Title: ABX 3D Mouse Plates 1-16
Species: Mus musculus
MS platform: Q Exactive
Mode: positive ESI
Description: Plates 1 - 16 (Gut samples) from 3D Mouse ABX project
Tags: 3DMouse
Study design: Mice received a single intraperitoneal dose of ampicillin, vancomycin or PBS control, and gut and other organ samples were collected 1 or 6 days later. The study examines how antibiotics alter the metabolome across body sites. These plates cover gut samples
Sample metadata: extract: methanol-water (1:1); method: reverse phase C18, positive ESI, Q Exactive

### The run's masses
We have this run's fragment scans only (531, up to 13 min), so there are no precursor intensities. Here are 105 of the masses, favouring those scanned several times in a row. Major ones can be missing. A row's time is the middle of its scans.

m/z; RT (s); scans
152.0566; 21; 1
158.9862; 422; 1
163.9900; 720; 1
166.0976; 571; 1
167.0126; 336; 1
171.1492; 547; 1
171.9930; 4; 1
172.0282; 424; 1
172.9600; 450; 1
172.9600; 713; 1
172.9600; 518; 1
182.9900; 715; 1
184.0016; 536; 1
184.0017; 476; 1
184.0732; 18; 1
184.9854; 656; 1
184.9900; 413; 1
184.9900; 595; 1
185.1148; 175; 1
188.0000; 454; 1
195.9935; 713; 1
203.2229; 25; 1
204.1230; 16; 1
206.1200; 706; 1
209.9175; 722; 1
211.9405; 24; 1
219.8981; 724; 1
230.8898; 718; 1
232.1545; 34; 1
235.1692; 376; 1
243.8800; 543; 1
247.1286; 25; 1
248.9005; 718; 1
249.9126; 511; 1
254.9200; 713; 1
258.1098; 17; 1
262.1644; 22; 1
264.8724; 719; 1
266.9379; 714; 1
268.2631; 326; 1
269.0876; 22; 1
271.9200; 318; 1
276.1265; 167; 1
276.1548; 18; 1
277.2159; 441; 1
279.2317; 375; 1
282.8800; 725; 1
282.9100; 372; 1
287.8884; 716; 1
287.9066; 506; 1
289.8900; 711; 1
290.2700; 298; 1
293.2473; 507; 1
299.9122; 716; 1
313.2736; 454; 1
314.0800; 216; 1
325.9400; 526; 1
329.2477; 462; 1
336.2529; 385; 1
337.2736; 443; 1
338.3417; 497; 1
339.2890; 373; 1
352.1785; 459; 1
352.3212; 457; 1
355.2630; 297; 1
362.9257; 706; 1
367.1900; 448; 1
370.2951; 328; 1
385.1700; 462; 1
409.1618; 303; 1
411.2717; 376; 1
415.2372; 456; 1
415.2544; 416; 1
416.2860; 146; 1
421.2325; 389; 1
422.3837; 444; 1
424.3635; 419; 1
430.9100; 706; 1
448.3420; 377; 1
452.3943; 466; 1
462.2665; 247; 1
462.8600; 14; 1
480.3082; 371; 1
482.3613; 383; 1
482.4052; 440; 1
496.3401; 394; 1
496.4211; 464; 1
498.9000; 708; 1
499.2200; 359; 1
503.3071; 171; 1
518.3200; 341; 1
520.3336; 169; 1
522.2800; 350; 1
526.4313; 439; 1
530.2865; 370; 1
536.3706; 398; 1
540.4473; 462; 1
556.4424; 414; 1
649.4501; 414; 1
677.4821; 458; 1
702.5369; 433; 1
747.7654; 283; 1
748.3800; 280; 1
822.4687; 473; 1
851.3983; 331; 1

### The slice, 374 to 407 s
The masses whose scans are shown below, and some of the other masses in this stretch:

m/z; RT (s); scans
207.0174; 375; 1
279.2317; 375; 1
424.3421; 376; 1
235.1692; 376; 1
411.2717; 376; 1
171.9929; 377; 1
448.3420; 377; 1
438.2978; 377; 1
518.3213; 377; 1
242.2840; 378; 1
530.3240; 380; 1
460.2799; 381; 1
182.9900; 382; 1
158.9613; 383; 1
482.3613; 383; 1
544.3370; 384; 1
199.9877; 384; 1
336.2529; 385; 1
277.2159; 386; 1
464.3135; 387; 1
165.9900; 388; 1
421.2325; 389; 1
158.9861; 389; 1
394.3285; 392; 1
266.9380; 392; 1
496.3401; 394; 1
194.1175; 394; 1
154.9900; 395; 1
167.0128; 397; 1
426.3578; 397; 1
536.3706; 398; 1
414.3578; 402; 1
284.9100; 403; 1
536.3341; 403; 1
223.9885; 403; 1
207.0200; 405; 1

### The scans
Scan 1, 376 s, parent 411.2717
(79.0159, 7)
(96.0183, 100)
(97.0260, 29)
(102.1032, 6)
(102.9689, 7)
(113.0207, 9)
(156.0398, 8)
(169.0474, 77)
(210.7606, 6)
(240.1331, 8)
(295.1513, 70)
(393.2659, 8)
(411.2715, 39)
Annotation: Low-mass fragments fit 102.1032 C4H12N3+. Tentative formulas, best first: C21H40NaO6+ 0.13.

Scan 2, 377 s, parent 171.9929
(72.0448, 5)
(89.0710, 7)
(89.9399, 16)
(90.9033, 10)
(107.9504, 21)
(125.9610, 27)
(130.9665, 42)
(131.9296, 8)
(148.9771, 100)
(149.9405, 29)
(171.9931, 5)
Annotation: Likely inorganic or metal-containing ion. Confidence 0.80.

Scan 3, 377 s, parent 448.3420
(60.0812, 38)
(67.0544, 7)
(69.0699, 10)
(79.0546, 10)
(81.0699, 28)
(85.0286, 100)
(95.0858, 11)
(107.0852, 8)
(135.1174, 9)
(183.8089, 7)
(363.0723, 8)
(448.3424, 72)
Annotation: CAR 20:4, C27H45NO4, [M+H]+ (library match). (acylcarnitine).
Peak formulas, by exact mass:
- 60.0812 C3H10N+
- 67.0544 C5H7+
- 69.0699 C5H9+
- 79.0546 C6H7+
- 81.0699 C6H9+
- 85.0286 C4H5O2+
- 95.0858 C7H11+
- 107.0852 C8H11+
- 135.1174 C10H15+
- 448.3424 C27H46NO4+ (precursor)

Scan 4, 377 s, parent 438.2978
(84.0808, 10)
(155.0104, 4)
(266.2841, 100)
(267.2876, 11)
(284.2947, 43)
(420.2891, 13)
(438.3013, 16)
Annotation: [M+H]+ of LPE O-16:1, C21H44NO6P; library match, given at the level the spectrum supports. Belongs to ether lysophosphatidylethanolamine.
Peak formulas, by exact mass:
- 84.0808 C5H10N+
- 155.0104 C3H8O5P+
- 266.2841 C18H36N+
- 284.2947 C18H38NO+
- 420.2891 C21H43NO5P+
- 438.3013 C21H45NO6P+ (precursor)

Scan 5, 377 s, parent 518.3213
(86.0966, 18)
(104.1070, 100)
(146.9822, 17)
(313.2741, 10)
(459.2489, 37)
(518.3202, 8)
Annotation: LPC 16:0, C24H50NO7P, [M+Na]+ (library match). Class: lysophosphatidylcholine.
Peak formulas, by exact mass:
- 86.0966 C5H12N+
- 104.1070 C5H14NO+
- 146.9822 C2H5NaO4P+
- 313.2741 C19H37O3+
- 459.2489 C21H41NaO7P+
- 518.3202 C24H50NNaO7P+ (precursor)

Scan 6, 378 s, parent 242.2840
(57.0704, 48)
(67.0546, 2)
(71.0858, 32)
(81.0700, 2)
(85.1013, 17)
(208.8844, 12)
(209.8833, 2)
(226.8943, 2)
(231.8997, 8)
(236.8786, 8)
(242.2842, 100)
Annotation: Ion formula C16H36N+; adduct and structure open. Confidence 1.00. Class: Organonitrogen compounds.
Peak formulas, by exact mass:
- 57.0704 C4H9+
- 71.0858 C5H11+
- 85.1013 C6H13+
- 242.2842 C16H36N+ (precursor)

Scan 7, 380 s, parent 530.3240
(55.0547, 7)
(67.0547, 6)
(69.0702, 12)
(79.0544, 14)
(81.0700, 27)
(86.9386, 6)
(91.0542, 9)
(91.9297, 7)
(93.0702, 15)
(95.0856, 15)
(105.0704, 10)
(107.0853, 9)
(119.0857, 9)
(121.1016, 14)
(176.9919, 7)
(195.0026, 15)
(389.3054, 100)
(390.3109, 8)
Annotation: LPE 22:4, C27H48NO7P, [M+H]+; lysophosphatidylethanolamine by its class-specific fragments. The chain is known only by its carbons and double bonds.
Peak formulas, by exact mass:
- 55.0547 C4H7+
- 67.0547 C5H7+
- 69.0702 C5H9+
- 79.0544 C6H7+
- 81.0700 C6H9+
- 91.0542 C7H7+
- 93.0702 C7H9+
- 95.0856 C7H11+
- 105.0704 C8H9+
- 107.0853 C8H11+
- 119.0857 C9H11+
- 121.1016 C9H13+
- 389.3054 C25H41O3+

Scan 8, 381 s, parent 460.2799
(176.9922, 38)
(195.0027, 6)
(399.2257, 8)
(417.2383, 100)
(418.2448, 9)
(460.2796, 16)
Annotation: Appears at about the same time as scan 4, and together they fit one molecule, C21H44NO6P, as [M+H]+ there and [M+Na]+ here. Tentatively the lipid LPE O-16:1 (C21H44NO6P, [M+Na]+). Confidence 0.54.
Peak formulas, by exact mass:
- 176.9922 C3H7NaO5P+
- 195.0027 C3H9NaO6P+
- 399.2257 C19H37NaO5P+
- 417.2383 C19H39NaO6P+
- 460.2796 C21H44NNaO6P+ (precursor)

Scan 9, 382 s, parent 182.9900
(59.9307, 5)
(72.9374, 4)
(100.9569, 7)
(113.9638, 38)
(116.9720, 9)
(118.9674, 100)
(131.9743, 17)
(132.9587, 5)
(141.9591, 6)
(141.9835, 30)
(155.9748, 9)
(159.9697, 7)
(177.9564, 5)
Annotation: Likely inorganic or metal-containing ion. Confidence 0.80.

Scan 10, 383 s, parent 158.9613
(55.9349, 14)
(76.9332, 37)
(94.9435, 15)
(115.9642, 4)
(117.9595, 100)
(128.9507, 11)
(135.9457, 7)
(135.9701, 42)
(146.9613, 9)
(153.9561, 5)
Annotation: Likely salt cluster ion. Confidence 0.80.

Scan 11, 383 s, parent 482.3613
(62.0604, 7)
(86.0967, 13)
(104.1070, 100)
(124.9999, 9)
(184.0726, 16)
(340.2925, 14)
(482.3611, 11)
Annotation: [M+H]+ of LPC O-16:0, C24H52NO6P; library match, given at the level the spectrum supports. Class: ether lysophosphatidylcholine.
Peak formulas, by exact mass:
- 86.0967 C5H12N+
- 104.1070 C5H14NO+
- 124.9999 C2H6O4P+
- 184.0726 C5H15NO4P+
- 482.3611 C24H53NO6P+ (precursor)

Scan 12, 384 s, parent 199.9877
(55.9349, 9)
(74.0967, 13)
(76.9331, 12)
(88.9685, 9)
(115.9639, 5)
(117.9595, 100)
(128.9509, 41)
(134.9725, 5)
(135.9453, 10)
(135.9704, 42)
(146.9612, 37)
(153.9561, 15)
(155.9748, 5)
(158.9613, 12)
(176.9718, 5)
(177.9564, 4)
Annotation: Likely inorganic or metal-containing ion. Confidence 0.80.

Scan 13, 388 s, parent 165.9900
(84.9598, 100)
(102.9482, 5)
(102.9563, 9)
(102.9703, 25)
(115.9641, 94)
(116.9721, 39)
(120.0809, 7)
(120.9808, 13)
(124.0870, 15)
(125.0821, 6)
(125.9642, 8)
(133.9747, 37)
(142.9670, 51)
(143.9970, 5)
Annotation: Likely inorganic or metal-containing ion. Confidence 0.80.

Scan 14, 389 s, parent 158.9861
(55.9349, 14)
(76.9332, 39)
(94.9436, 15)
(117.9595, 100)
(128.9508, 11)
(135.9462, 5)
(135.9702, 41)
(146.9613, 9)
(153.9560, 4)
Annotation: Likely inorganic or metal-containing ion. Confidence 0.80.

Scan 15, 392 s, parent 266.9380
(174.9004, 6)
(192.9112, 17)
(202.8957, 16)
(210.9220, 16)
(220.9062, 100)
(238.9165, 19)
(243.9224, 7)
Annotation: Likely inorganic or metal-containing ion. Confidence 0.80.

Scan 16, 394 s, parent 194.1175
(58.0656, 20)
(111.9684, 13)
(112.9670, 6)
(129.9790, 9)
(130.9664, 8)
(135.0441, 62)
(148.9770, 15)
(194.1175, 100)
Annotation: Likely formula C11H16NO2 ([M]+, ion C11H16NO2+). Confidence 0.74.
Peak formulas, by exact mass:
- 58.0656 C3H8N+
- 135.0441 C8H7O2+
- 194.1175 C11H16NO2+ (precursor)
Possible structures for C11H16NO2 [M]+ (probability):
- 0.51 (4-carboxyphenyl)methyl-trimethylazanium, C[N+](C)(C)Cc1ccc(C(=O)O)cc1
- 0.49 not listed

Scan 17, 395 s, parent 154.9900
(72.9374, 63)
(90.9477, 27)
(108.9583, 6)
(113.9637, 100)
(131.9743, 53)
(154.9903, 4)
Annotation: Likely inorganic or metal-containing ion. Confidence 0.80.

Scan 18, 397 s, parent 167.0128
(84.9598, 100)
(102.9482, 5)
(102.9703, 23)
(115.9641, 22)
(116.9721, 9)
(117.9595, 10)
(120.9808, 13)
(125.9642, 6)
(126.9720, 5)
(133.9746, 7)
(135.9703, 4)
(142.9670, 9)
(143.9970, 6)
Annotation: Likely inorganic or metal-containing ion. Confidence 0.80.

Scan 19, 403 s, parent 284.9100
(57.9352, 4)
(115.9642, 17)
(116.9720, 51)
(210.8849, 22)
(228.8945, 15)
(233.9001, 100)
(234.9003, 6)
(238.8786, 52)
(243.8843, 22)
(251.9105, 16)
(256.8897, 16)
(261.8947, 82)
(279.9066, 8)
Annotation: Likely inorganic or metal-containing ion. Confidence 0.80.

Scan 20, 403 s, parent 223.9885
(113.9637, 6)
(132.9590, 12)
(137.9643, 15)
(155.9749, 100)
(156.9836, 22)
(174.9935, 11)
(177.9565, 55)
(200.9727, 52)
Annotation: Likely inorganic or metal-containing ion. Confidence 0.80.

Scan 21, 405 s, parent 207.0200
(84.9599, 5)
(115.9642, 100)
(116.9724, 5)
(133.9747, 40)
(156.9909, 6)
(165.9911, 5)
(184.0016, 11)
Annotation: Likely inorganic or metal-containing ion. A better scan would help confirm this. Confidence 0.78.

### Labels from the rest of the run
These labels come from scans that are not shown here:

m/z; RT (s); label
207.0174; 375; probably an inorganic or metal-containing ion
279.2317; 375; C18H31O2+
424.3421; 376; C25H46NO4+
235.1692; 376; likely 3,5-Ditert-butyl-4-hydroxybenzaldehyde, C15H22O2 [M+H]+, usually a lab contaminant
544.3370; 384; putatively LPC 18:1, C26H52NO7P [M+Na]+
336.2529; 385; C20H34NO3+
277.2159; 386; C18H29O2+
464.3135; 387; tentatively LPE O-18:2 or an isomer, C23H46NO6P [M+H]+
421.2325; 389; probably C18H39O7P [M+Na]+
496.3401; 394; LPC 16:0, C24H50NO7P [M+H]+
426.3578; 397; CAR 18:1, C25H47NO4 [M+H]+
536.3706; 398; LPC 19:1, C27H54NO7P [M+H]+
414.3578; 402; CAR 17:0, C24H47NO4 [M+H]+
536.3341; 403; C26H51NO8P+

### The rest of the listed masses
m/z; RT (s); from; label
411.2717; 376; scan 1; unknown
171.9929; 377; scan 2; probably an inorganic or metal-containing ion
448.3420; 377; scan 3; putatively CAR 20:4, C27H45NO4 [M+H]+
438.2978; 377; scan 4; putatively LPE O-16:1, C21H44NO6P [M+H]+
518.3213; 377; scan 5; putatively LPC 16:0, C24H50NO7P [M+Na]+
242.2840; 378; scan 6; C16H36N+
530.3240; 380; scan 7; LPE 22:4, C27H48NO7P [M+H]+
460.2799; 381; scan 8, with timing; probably [M+Na]+ of the molecule that gives 438.2978 (putatively LPE O-16:1)
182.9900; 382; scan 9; probably an inorganic or metal-containing ion
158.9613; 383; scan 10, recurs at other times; probably a salt cluster ion (perhaps background, or a peak's tail)
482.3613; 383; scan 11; putatively LPC O-16:0, C24H52NO6P [M+H]+
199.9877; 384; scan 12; probably an inorganic or metal-containing ion
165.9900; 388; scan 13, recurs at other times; probably an inorganic or metal-containing ion (perhaps background, or a peak's tail)
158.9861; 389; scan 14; probably an inorganic or metal-containing ion
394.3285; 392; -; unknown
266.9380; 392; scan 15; probably an inorganic or metal-containing ion
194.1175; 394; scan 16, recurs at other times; probably C11H16NO2 [M]+ (perhaps background, or a peak's tail)
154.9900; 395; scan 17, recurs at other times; probably an inorganic or metal-containing ion (perhaps background, or a peak's tail)
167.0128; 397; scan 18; probably an inorganic or metal-containing ion
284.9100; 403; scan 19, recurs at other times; probably an inorganic or metal-containing ion (perhaps background, or a peak's tail)
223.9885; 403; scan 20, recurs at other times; probably an inorganic or metal-containing ion (perhaps background, or a peak's tail)
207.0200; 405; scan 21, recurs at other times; probably an inorganic or metal-containing ion (perhaps background, or a peak's tail)

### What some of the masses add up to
- At 377 s, 2 masses probably come from one molecule, putatively LPE O-16:1 (C21H44NO6P): 438.2978 [M+H]+ and 460.2799 [M+Na]+.